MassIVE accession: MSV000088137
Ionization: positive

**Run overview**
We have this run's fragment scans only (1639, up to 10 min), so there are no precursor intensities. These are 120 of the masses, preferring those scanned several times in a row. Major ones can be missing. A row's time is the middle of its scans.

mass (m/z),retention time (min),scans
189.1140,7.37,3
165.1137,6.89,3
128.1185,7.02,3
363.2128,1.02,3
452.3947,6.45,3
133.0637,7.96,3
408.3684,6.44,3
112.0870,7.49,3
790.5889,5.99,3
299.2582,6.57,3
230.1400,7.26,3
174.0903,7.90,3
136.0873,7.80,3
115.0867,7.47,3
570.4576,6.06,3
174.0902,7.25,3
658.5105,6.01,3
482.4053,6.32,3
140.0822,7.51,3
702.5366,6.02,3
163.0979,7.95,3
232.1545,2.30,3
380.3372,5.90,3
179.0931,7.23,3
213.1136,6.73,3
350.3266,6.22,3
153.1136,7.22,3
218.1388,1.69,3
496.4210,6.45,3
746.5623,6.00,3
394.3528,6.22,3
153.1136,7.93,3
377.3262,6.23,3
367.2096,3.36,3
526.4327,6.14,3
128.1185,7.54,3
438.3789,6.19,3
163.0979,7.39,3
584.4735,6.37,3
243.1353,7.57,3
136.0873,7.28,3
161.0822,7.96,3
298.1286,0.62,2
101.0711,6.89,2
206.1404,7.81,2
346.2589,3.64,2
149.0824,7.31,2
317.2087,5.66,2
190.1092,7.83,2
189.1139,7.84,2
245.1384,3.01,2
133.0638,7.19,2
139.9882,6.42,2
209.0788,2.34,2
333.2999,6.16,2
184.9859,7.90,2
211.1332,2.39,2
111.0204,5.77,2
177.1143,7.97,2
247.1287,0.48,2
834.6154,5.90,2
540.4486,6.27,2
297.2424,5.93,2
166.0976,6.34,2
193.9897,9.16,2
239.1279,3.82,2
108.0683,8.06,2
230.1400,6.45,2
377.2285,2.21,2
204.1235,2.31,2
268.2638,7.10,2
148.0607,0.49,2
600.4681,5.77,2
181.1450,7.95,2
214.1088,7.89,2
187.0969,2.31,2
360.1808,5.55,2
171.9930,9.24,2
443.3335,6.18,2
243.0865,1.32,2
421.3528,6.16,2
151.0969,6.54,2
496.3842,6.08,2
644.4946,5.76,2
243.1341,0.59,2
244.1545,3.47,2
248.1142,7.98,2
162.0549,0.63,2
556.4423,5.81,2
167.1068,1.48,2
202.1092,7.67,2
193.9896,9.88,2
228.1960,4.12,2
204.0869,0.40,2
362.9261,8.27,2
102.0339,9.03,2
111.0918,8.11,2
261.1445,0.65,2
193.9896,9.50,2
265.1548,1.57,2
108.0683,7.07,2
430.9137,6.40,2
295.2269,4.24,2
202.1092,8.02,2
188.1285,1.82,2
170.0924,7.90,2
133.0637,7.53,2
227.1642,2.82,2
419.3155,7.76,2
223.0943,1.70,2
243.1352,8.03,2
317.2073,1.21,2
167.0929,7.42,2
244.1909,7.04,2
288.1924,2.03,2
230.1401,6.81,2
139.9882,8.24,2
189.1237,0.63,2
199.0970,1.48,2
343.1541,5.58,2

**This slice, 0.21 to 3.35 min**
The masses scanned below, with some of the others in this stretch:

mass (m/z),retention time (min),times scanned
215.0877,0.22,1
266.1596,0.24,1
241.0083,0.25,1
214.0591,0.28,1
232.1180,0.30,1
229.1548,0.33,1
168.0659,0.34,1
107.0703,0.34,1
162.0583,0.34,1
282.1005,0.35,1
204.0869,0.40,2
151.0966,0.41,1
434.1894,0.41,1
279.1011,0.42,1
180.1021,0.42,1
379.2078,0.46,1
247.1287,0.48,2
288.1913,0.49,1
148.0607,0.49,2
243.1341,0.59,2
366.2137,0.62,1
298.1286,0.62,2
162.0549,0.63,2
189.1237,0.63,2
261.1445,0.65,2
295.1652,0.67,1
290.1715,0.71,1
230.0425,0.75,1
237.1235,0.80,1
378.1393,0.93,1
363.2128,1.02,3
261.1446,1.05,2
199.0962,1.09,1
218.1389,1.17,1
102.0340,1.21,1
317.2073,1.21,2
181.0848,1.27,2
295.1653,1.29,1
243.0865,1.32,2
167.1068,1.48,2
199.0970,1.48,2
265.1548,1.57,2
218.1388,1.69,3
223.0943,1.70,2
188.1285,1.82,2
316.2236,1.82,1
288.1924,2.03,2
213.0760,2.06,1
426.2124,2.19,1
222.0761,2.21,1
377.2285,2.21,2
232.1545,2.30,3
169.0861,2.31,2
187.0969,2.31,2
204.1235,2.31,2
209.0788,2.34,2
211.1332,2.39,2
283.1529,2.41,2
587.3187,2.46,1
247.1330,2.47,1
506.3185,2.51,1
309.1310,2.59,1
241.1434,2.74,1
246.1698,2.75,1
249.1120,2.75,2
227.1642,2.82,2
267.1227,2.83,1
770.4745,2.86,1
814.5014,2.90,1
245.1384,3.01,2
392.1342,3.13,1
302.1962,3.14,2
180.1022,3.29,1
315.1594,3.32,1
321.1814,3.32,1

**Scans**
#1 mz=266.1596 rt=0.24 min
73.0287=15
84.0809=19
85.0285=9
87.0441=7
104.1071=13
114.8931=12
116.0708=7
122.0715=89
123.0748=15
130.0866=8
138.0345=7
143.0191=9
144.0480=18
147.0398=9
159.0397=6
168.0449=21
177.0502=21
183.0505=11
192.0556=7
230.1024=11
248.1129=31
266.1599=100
Losses from the precursor: C6H10O5 to 104.1071. Low-mass fragments fit 130.0866 C6H12NO2+, 122.0715 C6H8N3+, 116.0708 C5H10NO2+, 104.1071 C5H14NO+, 87.0441 C4H7O2+, 84.0809 C5H10N+, 73.0287 C3H5O2+.

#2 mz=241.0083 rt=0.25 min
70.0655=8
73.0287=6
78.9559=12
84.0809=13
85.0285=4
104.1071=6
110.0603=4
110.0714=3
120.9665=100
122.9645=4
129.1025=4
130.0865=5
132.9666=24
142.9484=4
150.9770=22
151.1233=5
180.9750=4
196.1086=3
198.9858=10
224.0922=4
Losses from the precursor: C6H10O5 to 78.9559.

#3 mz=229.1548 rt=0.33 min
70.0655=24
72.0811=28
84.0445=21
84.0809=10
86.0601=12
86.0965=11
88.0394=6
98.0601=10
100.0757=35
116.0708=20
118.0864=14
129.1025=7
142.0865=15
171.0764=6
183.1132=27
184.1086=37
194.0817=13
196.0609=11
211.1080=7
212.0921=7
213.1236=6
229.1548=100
The ion is C11H21N2O3+. Confidence 0.97.
Peak formulas, by exact mass:
- m/z 70.0655 C4H8N+
- m/z 72.0811 C4H10N+
- m/z 84.0445 C4H6NO+
- m/z 84.0809 C5H10N+
- m/z 86.0601 C4H8NO+
- m/z 86.0965 C5H12N+
- m/z 88.0394 C3H6NO2+
- m/z 98.0601 C5H8NO+
- m/z 100.0757 C5H10NO+
- m/z 116.0708 C5H10NO2+
- m/z 118.0864 C5H12NO2+
- m/z 129.1025 C6H13N2O+
- m/z 142.0865 C7H12NO2+ loss of C4H9NO
- m/z 171.0764 C7H11N2O3+ loss of C4H10
- m/z 183.1132 C9H15N2O2+ loss of C2H6O
- m/z 213.1236 C10H17N2O3+ loss of CH4
- m/z 229.1548 precursor

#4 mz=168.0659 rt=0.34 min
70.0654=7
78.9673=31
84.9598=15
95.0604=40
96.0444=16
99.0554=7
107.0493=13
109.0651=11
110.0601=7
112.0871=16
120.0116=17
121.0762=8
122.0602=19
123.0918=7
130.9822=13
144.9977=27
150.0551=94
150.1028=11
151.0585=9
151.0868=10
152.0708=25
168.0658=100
Ion C8H10NO3+, likely [M+H]+ of C8H9NO3; structure open.

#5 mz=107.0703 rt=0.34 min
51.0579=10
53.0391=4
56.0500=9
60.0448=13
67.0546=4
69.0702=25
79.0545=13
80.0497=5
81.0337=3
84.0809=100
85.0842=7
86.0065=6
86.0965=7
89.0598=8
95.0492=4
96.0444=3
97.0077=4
Low-mass fragments fit 89.0598 C4H9O2+, 84.0809 C5H10N+, 69.0702 C5H9+, 60.0448 C2H6NO+, 56.0500 C3H6N+.

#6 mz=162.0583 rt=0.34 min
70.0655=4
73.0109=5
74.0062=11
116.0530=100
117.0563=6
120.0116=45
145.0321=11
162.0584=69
[M+H]+ of C6H11NO2S; best candidate, uncertain: S-allyl-L-cysteine, C=CCSCC(N)C(=O)O. Confidence 0.58. Likely class: Carboxylic acids and derivatives.
Structure candidates for C6H11NO2S [M+H]+, most likely first:
- S-allyl-L-cysteine, C=CCSCC(N)C(=O)O (0.58)
- 6-methylthiomorpholine-3-carboxylic acid, CC1CNC(C(=O)O)CS1 (0.05)
- 5-methylthiomorpholine-3-carboxylic acid, CC1CSCC(C(=O)O)N1 (0.03)
- none of these (0.34)
Peak formulas, by exact mass:
- m/z 73.0109 C3H5S+ loss of C3H7NO2
- m/z 74.0062 C2H4NS+ loss of C4H8O2
- m/z 116.0530 C5H10NS+ loss of CH2O2
- m/z 120.0116 C3H6NO2S+ loss of C3H6
- m/z 145.0321 C6H9O2S+ loss of NH3
- m/z 162.0584 precursor

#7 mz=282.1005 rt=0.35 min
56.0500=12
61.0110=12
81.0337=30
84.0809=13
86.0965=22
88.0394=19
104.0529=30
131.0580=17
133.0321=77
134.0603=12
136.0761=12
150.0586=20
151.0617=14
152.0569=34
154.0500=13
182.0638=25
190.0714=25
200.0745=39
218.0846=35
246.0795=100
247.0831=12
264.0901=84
Ion C10H20NO6S+, likely [M+H]+ of C10H19NO6S; structure open. Confidence 0.85.
Structure candidates for C10H19NO6S [M+H]+, most likely first:
- CSCCC(NCC(=O)C(O)C(O)CO)C(=O)O (0.12)
- none of these (0.88)
Peak formulas, by exact mass:
- m/z 56.0500 C3H6N+
- m/z 61.0110 C2H5S+
- m/z 81.0337 C5H5O+
- m/z 84.0809 C5H10N+
- m/z 86.0965 C5H12N+
- m/z 88.0394 C3H6NO2+
- m/z 104.0529 C4H10NS+
- m/z 133.0321 C5H9O2S+
- m/z 134.0603 C8H8NO+
- m/z 136.0761 C8H10NO+
- m/z 150.0586 C5H12NO2S+
- m/z 154.0500 C7H8NO3+
- m/z 182.0638 C9H12NOS+
- m/z 190.0714 C7H12NO5+ loss of C3H8OS
- m/z 200.0745 C9H14NO2S+
- m/z 218.0846 C9H16NO3S+ loss of CH2O2 + H2O
- m/z 246.0795 C10H16NO4S+ loss of 2 H2O
- m/z 264.0901 C10H18NO5S+ loss of H2O

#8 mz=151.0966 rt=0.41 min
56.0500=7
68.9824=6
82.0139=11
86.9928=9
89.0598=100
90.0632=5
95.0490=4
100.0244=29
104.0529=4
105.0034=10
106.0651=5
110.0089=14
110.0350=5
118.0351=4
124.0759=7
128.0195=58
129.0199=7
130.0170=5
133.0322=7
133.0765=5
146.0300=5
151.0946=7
Likely Triethylene glycol, OCCOCCOCCO (C6H14O4, [M+H]+).

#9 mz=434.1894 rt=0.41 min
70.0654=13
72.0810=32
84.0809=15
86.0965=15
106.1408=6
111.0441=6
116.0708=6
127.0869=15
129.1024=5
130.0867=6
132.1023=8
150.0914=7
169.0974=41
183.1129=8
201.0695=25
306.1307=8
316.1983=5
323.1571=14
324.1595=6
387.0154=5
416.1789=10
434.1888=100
Tentative composition C17H32N5O4S2+. Confidence 0.64.
Peak formulas, by exact mass:
- m/z 70.0654 C4H8N+
- m/z 72.0810 C4H10N+
- m/z 84.0809 C5H10N+
- m/z 86.0965 C5H12N+
- m/z 111.0441 C6H7O2+
- m/z 116.0708 C5H10NO2+
- m/z 127.0869 C6H11N2O+
- m/z 129.1024 C6H13N2O+
- m/z 130.0867 C6H12NO2+
- m/z 132.1023 C6H14NO2+
- m/z 150.0914 C9H12NO+
- m/z 169.0974 C8H13N2O2+
- m/z 183.1129 C9H15N2O2+
- m/z 306.1307 C12H24N3O2S2+
- m/z 316.1983 C13H26N5O4+
- m/z 323.1571 C12H27N4O2S2+
- m/z 416.1789 C17H30N5O3S2+ loss of H2O
- m/z 434.1888 precursor

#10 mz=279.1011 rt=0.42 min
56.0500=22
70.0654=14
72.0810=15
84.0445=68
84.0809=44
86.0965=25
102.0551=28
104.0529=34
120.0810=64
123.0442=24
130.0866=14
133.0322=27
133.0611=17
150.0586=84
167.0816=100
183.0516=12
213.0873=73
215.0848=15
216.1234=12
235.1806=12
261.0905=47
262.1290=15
[M+H]+ of C10H18N2O5S; a weak lead is Glu-Met, CSCCC(NC(=O)C(N)CCC(=O)O)C(=O)O or something close to it. Confidence 0.54. Likely class: Carboxylic acids and derivatives.
Peak formulas, by exact mass:
- m/z 56.0500 C3H6N+
- m/z 70.0654 C4H8N+
- m/z 72.0810 C4H10N+
- m/z 84.0445 C4H6NO+
- m/z 84.0809 C5H10N+
- m/z 86.0965 C5H12N+
- m/z 102.0551 C4H8NO2+
- m/z 104.0529 C4H10NS+
- m/z 120.0810 C8H10N+
- m/z 123.0442 C7H7O2+
- m/z 130.0866 C6H12NO2+
- m/z 133.0322 C5H9O2S+
- m/z 133.0611 C4H9N2O3+
- m/z 150.0586 C5H12NO2S+
- m/z 167.0816 C8H11N2O2+
- m/z 213.0873 C9H13N2O4+
- m/z 215.0848 C9H15N2O2S+ loss of CH2O2 + H2O
- m/z 216.1234 C10H18NO4+ loss of HNOS
- m/z 261.0905 C10H17N2O4S+ loss of H2O

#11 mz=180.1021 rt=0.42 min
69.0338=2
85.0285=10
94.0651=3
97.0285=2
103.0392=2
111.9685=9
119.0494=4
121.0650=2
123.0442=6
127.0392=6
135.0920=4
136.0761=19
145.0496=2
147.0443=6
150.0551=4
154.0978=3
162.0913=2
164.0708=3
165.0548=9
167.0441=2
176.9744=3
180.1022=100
Losses from the precursor: H2O to 162.0913. Low-mass fragments fit 136.0761 C8H10NO+, 135.0920 C8H11N2+, 123.0442 C7H7O2+, 121.0650 C8H9O+, 97.0285 C5H5O2+, 94.0651 C6H8N+, 85.0285 C4H5O2+, 69.0338 C4H5O+.

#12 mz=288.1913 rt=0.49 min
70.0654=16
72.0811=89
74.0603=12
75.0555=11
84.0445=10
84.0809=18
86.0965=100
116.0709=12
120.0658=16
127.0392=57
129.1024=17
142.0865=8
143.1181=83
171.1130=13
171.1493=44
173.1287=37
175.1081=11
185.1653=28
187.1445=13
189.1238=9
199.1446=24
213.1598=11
Tentative composition C13H26N3O4+. Confidence 0.55.
Structure candidates for C13H25N3O4 [M+H]+, most likely first:
- Gly-Ile-Val, CCC(C)C(NC(=O)CN)C(=O)NC(C(=O)O)C(C)C (0.39)
- none of these (0.61)
Peak formulas, by exact mass:
- m/z 70.0654 C4H8N+
- m/z 72.0811 C4H10N+
- m/z 74.0603 C3H8NO+
- m/z 75.0555 C2H7N2O+
- m/z 84.0445 C4H6NO+
- m/z 84.0809 C5H10N+
- m/z 86.0965 C5H12N+
- m/z 116.0709 C5H10NO2+
- m/z 120.0658 C4H10NO3+
- m/z 127.0392 C6H7O3+
- m/z 129.1024 C6H13N2O+
- m/z 142.0865 C7H12NO2+
- m/z 143.1181 C7H15N2O+
- m/z 171.1130 C8H15N2O2+
- m/z 171.1493 C9H19N2O+
- m/z 173.1287 C8H17N2O2+
- m/z 175.1081 C7H15N2O3+
- m/z 185.1653 C10H21N2O+
- m/z 187.1445 C9H19N2O2+
- m/z 189.1238 C8H17N2O3+ loss of C5H9NO
- m/z 199.1446 C10H19N2O2+ loss of C3H7NO2
- m/z 213.1598 C11H21N2O2+ loss of C2H5NO2

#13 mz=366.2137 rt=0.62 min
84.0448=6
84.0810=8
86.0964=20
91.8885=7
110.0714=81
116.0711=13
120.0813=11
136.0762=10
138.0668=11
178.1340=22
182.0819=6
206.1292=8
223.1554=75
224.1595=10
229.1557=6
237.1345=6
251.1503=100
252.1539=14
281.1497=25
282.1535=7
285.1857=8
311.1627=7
[M+H]+ of C17H27N5O4; a weak lead is CC(C)CC(N)C(=O)NC(Cc1cnc[nH]1)C(=O)N1CCCC1C(=O)O or something close to it. Confidence 0.51.
Structure candidates for C17H27N5O4 [M+H]+, most likely first:
- CC(C)CC(N)C(=O)NC(Cc1cnc[nH]1)C(=O)N1CCCC1C(=O)O (0.04)
- CC(C)CC(NC(=O)C(N)Cc1cnc[nH]1)C(=O)N1CCCC1C(=O)O (0.04)
- CCC(C)C(NC(=O)C(N)Cc1cnc[nH]1)C(=O)N1CCCC1C(=O)O (0.04)
- none of these (0.88)
Peak formulas, by exact mass:
- m/z 84.0448 C4H6NO+
- m/z 84.0810 C5H10N+
- m/z 86.0964 C5H12N+
- m/z 110.0714 C5H8N3+
- m/z 116.0711 C5H10NO2+
- m/z 120.0813 C8H10N+
- m/z 136.0762 C8H10NO+
- m/z 138.0668 C6H8N3O+
- m/z 178.1340 C10H16N3+
- m/z 182.0819 C9H12NO3+
- m/z 206.1292 C11H16N3O+
- m/z 223.1554 C11H19N4O+
- m/z 229.1557 C11H21N2O3+
- m/z 237.1345 C11H17N4O2+
- m/z 251.1503 C12H19N4O2+
- m/z 281.1497 C14H21N2O4+ loss of C3H7N3

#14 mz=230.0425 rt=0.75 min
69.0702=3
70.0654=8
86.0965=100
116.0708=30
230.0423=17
The ion is C10H9NNaO4+. This ion alone may not settle the call. Some main peaks are unassigned, so the spectrum may be mixed.

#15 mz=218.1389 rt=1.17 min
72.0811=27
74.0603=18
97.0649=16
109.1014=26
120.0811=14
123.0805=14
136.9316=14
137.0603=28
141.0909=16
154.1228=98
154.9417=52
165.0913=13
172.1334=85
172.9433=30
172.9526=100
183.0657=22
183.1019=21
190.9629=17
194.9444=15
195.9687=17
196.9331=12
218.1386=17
The ion is C10H20NO4+. Confidence 1.00. Likely class: Carboxylic acids and derivatives.
Peak formulas, by exact mass:
- m/z 72.0811 C4H10N+
- m/z 74.0603 C3H8NO+
- m/z 97.0649 C6H9O+
- m/z 109.1014 C8H13+
- m/z 120.0811 C8H10N+
- m/z 123.0805 C8H11O+
- m/z 137.0603 C8H9O2+
- m/z 141.0909 C8H13O2+ loss of C2H7NO2
- m/z 154.1228 C9H16NO+ loss of CH2O2 + H2O
- m/z 165.0913 C10H13O2+ loss of 2 H2O + NH3
- m/z 172.1334 C9H18NO2+ loss of CH2O2
- m/z 183.1019 C10H15O3+ loss of H2O + NH3
- m/z 218.1386 precursor

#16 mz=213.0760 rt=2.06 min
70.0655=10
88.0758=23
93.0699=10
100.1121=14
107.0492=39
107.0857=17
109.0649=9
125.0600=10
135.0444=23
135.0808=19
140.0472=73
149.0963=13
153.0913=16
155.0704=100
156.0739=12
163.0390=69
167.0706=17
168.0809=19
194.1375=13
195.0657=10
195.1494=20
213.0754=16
C10H13O5+ fits the precursor's mass; [M+H]+ of C10H12O5. Structure not assigned.
Peak formulas, by exact mass:
- m/z 93.0699 C7H9+
- m/z 107.0492 C7H7O+
- m/z 107.0857 C8H11+
- m/z 109.0649 C7H9O+
- m/z 125.0600 C7H9O2+ loss of C3H4O3
- m/z 135.0444 C8H7O2+ loss of C2H6O3
- m/z 135.0808 C9H11O+ loss of CH2O4
- m/z 140.0472 C7H8O3+•
- m/z 155.0704 C8H11O3+ loss of C2H2O2
- m/z 163.0390 C9H7O3+
- m/z 167.0706 C9H11O3+ loss of CH2O2
- m/z 195.0657 C10H11O4+ loss of H2O
- m/z 213.0754 precursor

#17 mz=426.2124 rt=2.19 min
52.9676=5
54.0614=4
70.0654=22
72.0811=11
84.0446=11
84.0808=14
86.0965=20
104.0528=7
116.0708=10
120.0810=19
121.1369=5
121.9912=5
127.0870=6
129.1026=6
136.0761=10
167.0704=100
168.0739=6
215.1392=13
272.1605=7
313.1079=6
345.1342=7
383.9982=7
The ion is C21H32NO8+. Confidence 0.99.
Peak formulas, by exact mass:
- m/z 167.0704 C9H11O3+
- m/z 313.1079 C18H17O5+
- m/z 345.1342 C19H21O6+

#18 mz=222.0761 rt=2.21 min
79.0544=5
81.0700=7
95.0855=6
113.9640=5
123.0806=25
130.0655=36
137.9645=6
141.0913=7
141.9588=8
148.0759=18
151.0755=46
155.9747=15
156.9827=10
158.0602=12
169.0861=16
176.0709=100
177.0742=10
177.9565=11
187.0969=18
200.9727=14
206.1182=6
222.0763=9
Ion C11H12NO4+, likely [M+H]+ of C11H11NO4; structure open. Confidence 0.92.
Peak formulas, by exact mass:
- m/z 79.0544 C6H7+
- m/z 81.0700 C6H9+
- m/z 123.0806 C8H11O+ loss of C3HNO3
- m/z 130.0655 C9H8N+ loss of C2H4O4
- m/z 148.0759 C9H10NO+ loss of C2H2O3
- m/z 151.0755 C9H11O2+ loss of C2HNO2
- m/z 158.0602 C10H8NO+ loss of CH2O2 + H2O
- m/z 176.0709 C10H10NO2+ loss of CH2O2
- m/z 222.0763 precursor

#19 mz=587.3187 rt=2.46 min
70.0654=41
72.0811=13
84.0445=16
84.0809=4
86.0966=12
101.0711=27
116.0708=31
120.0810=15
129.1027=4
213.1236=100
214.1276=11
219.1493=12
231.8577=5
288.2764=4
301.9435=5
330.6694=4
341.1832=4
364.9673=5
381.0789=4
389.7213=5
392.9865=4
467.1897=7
Ion C29H43N6O7+, likely [M+H]+ of C29H42N6O7; structure open. Confidence 0.98. Likely class: Polypeptides.
Structure candidates for C29H42N6O7 [M+H]+, most likely first:
- CC(C)C(NC(=O)C(N)Cc1ccccc1)C(=O)NC(CCC(N)=O)C(=O)N1CCCC1C(=O)N1CCCC1C(=O)O (in silico) (0.15)
- none of these (0.85)
Peak formulas, by exact mass:
- m/z 70.0654 C4H8N+
- m/z 72.0811 C4H10N+
- m/z 84.0445 C4H6NO+
- m/z 84.0809 C5H10N+
- m/z 86.0966 C5H12N+
- m/z 101.0711 C4H9N2O+
- m/z 116.0708 C5H10NO2+
- m/z 120.0810 C8H10N+
- m/z 129.1027 C6H13N2O+
- m/z 213.1236 C10H17N2O3+
- m/z 219.1493 C13H19N2O+
- m/z 288.2764 C14H34N5O+
- m/z 341.1832 C15H25N4O5+

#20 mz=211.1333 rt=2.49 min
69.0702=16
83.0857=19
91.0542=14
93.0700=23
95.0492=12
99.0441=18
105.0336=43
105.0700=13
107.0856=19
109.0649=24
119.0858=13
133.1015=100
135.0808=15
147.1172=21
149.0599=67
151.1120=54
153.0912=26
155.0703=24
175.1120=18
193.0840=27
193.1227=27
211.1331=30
Formula C12H18O3, ion [M+H]+. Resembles Jasmonic acid (CCC=CCC1C(=O)CCC1CC(=O)O) but not peak for peak; possibly an isomer. Compound class: Fatty Acyls.
Peak formulas, by exact mass:
- m/z 69.0702 C5H9+
- m/z 83.0857 C6H11+
- m/z 91.0542 C7H7+
- m/z 93.0700 C7H9+
- m/z 95.0492 C6H7O+
- m/z 105.0700 C8H9+
- m/z 107.0856 C8H11+
- m/z 109.0649 C7H9O+
- m/z 119.0858 C9H11+ loss of C3H8O3
- m/z 133.1015 C10H13+ loss of C2H6O3
- m/z 147.1172 C11H15+ loss of CH2O2 + H2O
- m/z 151.1120 C10H15O+ loss of C2H4O2
- m/z 155.0703 C8H11O3+ loss of C4H8
- m/z 175.1120 C12H15O+ loss of 2 H2O
- m/z 193.1227 C12H17O2+ loss of H2O
- m/z 211.1331 precursor

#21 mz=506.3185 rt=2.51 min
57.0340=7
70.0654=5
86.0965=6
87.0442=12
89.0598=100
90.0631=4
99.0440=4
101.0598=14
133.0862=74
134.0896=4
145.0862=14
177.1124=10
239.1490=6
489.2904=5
The ion is C21H48NO12+. Confidence 1.00.
Peak formulas, by exact mass:
- m/z 57.0340 C3H5O+
- m/z 87.0442 C4H7O2+
- m/z 89.0598 C4H9O2+
- m/z 101.0598 C5H9O2+
- m/z 133.0862 C6H13O3+
- m/z 145.0862 C7H13O3+
- m/z 177.1124 C8H17O4+
- m/z 239.1490 C10H23O6+
- m/z 489.2904 C21H45O12+ loss of NH3

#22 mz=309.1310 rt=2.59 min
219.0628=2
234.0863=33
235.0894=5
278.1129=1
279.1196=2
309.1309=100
Ion C14H22NaO6+, likely [M+Na]+ of C14H22O6; structure open. Confidence 0.96.
Structure candidates for C14H22O6 [M+Na]+, most likely first:
- COc1cc(CCCO)cc(OC)c1OC(CO)CO (0.48)
- none of these (0.52)
Peak formulas, by exact mass:
- m/z 219.0628 C10H12NaO4+ loss of C4H10O2
- m/z 234.0863 C11H15NaO4+•
- m/z 309.1309 precursor

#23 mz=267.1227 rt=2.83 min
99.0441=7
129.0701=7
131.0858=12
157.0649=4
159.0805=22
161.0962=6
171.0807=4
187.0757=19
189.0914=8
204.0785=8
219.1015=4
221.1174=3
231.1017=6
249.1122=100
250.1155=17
Ion C14H19O5+, likely [M+H]+ of C14H18O5; structure open. Confidence 0.94.
Peak formulas, by exact mass:
- m/z 99.0441 C5H7O2+
- m/z 129.0701 C10H9+
- m/z 131.0858 C10H11+
- m/z 159.0805 C11H11O+
- m/z 161.0962 C11H13O+
- m/z 171.0807 C12H11O+
- m/z 187.0757 C12H11O2+
- m/z 189.0914 C12H13O2+ loss of C2H6O3
- m/z 231.1017 C14H15O3+ loss of 2 H2O
- m/z 249.1122 C14H17O4+ loss of H2O

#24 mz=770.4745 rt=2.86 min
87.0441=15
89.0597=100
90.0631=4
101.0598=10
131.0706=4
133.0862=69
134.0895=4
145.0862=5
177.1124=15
Ion C33H72NO18+, likely [M+NH4]+ of C33H68O18; structure open. Confidence 0.90.
Structure candidates for C33H68O18 [M+NH4]+, most likely first:
- OCCOCCOCCOCCOCCOCC(COCCOCCOCCOCCOCCO)OCCOCCOCCOCCOCCO (0.13)
- none of these (0.87)
Peak formulas, by exact mass:
- m/z 87.0441 C4H7O2+
- m/z 89.0597 C4H9O2+
- m/z 101.0598 C5H9O2+
- m/z 133.0862 C6H13O3+
- m/z 145.0862 C7H13O3+
- m/z 177.1124 C8H17O4+

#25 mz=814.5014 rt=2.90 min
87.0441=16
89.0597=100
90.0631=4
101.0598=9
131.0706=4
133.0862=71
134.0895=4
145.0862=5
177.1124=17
Ion C35H76NO19+, likely [M+NH4]+ of C35H72O19; structure open. Confidence 0.90.
Structure candidates for C35H72O19 [M+NH4]+, most likely first:
- OCCOCCOCCOCCOCCOCCOCCOCCOCCOCCOCCOCCOCCOCCOCCOCCOCC(O)CO (in silico) (0.08)
- OCCOCCOCCOCCOCC(COCCOCCOCCO)(COCCOCCOCCOCCO)COCCOCCOCCOCCO (0.05)
- none of these (0.87)
Peak formulas, by exact mass:
- m/z 87.0441 C4H7O2+
- m/z 89.0597 C4H9O2+
- m/z 101.0598 C5H9O2+
- m/z 131.0706 C6H11O3+
- m/z 133.0862 C6H13O3+
- m/z 145.0862 C7H13O3+
- m/z 177.1124 C8H17O4+

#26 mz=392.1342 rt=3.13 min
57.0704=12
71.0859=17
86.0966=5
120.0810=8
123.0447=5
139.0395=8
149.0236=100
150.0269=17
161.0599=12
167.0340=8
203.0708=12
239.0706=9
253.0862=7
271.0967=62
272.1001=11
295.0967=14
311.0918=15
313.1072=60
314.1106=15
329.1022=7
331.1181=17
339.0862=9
Ion C19H22NO8+, likely [M+NH4]+ of C19H18O8; structure open. Confidence 0.99.
Peak formulas, by exact mass:
- m/z 57.0704 C4H9+
- m/z 71.0859 C5H11+
- m/z 123.0447 C7H7O2+
- m/z 139.0395 C7H7O3+
- m/z 149.0236 C8H5O3+
- m/z 161.0599 C10H9O2+
- m/z 167.0340 C8H7O4+
- m/z 203.0708 C12H11O3+
- m/z 239.0706 C15H11O3+
- m/z 253.0862 C16H13O3+
- m/z 271.0967 C16H15O4+
- m/z 295.0967 C18H15O4+
- m/z 311.0918 C18H15O5+
- m/z 313.1072 C18H17O5+ loss of CH5NO3
- m/z 329.1022 C18H17O6+ loss of CH5NO2
- m/z 331.1181 C18H19O6+ loss of CH3NO2
- m/z 339.0862 C19H15O6+ loss of 2 H2O + NH3

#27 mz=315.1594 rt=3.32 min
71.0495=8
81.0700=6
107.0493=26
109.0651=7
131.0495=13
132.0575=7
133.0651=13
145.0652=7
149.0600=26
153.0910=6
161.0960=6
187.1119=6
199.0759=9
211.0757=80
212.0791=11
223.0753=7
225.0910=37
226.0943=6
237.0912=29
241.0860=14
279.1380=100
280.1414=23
The ion is C19H23O4+. Confidence 1.00.
Peak formulas, by exact mass:
- m/z 71.0495 C4H7O+
- m/z 81.0700 C6H9+
- m/z 107.0493 C7H7O+
- m/z 109.0651 C7H9O+
- m/z 131.0495 C9H7O+
- m/z 133.0651 C9H9O+
- m/z 145.0652 C10H9O+
- m/z 149.0600 C9H9O2+
- m/z 153.0910 C9H13O2+
- m/z 161.0960 C11H13O+
- m/z 187.1119 C13H15O+
- m/z 199.0759 C13H11O2+
- m/z 211.0757 C14H11O2+
- m/z 225.0910 C15H13O2+ loss of C4H10O2
- m/z 237.0912 C16H13O2+
- m/z 241.0860 C15H13O3+ loss of C4H10O
- m/z 279.1380 C19H19O2+ loss of 2 H2O

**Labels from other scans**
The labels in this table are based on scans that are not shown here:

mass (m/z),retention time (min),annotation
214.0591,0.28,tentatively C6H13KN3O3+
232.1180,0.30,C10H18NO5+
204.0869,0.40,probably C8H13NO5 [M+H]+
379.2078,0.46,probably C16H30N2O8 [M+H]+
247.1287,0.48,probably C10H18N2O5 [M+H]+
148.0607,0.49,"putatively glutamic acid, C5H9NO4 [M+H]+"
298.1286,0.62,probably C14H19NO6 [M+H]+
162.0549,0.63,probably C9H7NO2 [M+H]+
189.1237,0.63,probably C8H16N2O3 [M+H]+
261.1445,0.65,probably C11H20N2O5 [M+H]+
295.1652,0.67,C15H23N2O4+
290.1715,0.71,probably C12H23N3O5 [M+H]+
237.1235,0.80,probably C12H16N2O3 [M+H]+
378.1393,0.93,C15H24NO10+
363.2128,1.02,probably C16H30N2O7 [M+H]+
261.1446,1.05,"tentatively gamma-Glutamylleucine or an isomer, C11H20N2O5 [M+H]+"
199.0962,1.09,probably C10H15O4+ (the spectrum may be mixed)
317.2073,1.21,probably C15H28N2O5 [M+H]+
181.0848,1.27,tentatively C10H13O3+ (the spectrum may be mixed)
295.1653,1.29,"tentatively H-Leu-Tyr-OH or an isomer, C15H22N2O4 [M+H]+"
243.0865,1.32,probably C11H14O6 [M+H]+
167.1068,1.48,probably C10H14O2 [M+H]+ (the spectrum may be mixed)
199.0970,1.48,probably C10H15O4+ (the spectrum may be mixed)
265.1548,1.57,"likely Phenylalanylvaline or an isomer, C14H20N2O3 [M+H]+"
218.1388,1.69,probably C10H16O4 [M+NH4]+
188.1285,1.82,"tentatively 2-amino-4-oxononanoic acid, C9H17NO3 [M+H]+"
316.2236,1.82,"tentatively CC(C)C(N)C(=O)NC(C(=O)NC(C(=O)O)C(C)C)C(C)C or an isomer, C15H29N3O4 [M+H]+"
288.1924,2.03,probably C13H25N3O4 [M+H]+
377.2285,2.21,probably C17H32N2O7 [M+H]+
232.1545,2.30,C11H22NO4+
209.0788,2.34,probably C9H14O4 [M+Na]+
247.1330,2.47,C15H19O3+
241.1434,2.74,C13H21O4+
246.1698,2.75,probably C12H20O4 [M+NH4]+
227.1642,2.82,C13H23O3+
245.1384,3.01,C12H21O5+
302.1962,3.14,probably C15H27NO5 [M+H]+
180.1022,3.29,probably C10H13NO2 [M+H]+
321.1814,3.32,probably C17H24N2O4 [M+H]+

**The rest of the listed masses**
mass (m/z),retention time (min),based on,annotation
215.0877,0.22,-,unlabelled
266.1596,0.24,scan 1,unlabelled
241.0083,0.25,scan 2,unlabelled
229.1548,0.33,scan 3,C11H21N2O3+
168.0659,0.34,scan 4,probably C8H9NO3 [M+H]+
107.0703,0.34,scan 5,unlabelled
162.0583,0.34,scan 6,"tentatively S-allyl-L-cysteine, C6H11NO2S [M+H]+"
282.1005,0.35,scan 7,probably C10H19NO6S [M+H]+
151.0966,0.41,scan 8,"likely Triethylene glycol, C6H14O4 [M+H]+, usually a lab contaminant"
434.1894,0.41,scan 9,tentatively C17H32N5O4S2+
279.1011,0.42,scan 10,"tentatively Glu-Met or an isomer, C10H18N2O5S [M+H]+"
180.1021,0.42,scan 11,unlabelled
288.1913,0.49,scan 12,tentatively C13H26N3O4+
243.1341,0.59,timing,probably [M+H-H2O]+ of the molecule that gives 261.1445 (C11H20N2O5)
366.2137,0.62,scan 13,"tentatively CC(C)CC(N)C(=O)NC(Cc1cnc[nH]1)C(=O)N1CCCC1C(=O)O or an isomer, C17H27N5O4 [M+H]+"
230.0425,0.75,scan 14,probably C10H9NNaO4+ (the spectrum may be mixed)
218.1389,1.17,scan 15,C10H20NO4+
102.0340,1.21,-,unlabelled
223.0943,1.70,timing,probably [M+Na]+ of the molecule that gives 218.1388 (C10H16O4)
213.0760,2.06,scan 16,probably C10H12O5 [M+H]+
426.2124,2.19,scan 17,C21H32NO8+
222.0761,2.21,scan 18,probably C11H11NO4 [M+H]+
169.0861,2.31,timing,probably [M+H-H2O]+ of the molecule that gives 209.0788 (C9H14O4)
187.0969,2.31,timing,probably [M+H]+ of the molecule that gives 209.0788 (C9H14O4)
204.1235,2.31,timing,probably [M+NH4]+ of the molecule that gives 209.0788 (C9H14O4)
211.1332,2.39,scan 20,"tentatively Jasmonic acid or an isomer, C12H18O3 [M+H]+"
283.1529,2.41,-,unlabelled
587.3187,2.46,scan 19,probably C29H42N6O7 [M+H]+
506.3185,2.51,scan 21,"C21H48NO12+, in a PEG-type series, so probably a contaminant"
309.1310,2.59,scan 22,probably C14H22O6 [M+Na]+
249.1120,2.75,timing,probably [M+H-H2O]+ of the molecule that gives 267.1227 (C14H18O5)
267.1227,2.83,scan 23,probably C14H18O5 [M+H]+
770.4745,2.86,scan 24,"probably C33H68O18 [M+NH4]+, in a PEG-type series, so probably a contaminant"
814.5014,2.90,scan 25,"probably C35H72O19 [M+NH4]+, in a PEG-type series, so probably a contaminant"
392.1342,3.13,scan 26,probably C19H18O8 [M+NH4]+
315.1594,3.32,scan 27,C19H23O4+

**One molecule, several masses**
- At 0.65 min, 2 masses probably come from one molecule, C11H20N2O5: 261.1445 [M+H]+ and 243.1341 [M+H-H2O]+.
- At 1.69 min, 2 masses probably come from one molecule, C10H16O4: 218.1388 [M+NH4]+ and 223.0943 [M+Na]+.
- At 2.34 min, 4 masses probably come from one molecule, C9H14O4: 209.0788 [M+Na]+, 187.0969 [M+H]+, 204.1235 [M+NH4]+ and 169.0861 [M+H-H2O]+.
- At 2.83 min, 2 masses probably come from one molecule, C14H18O5: 267.1227 [M+H]+ and 249.1120 [M+H-H2O]+.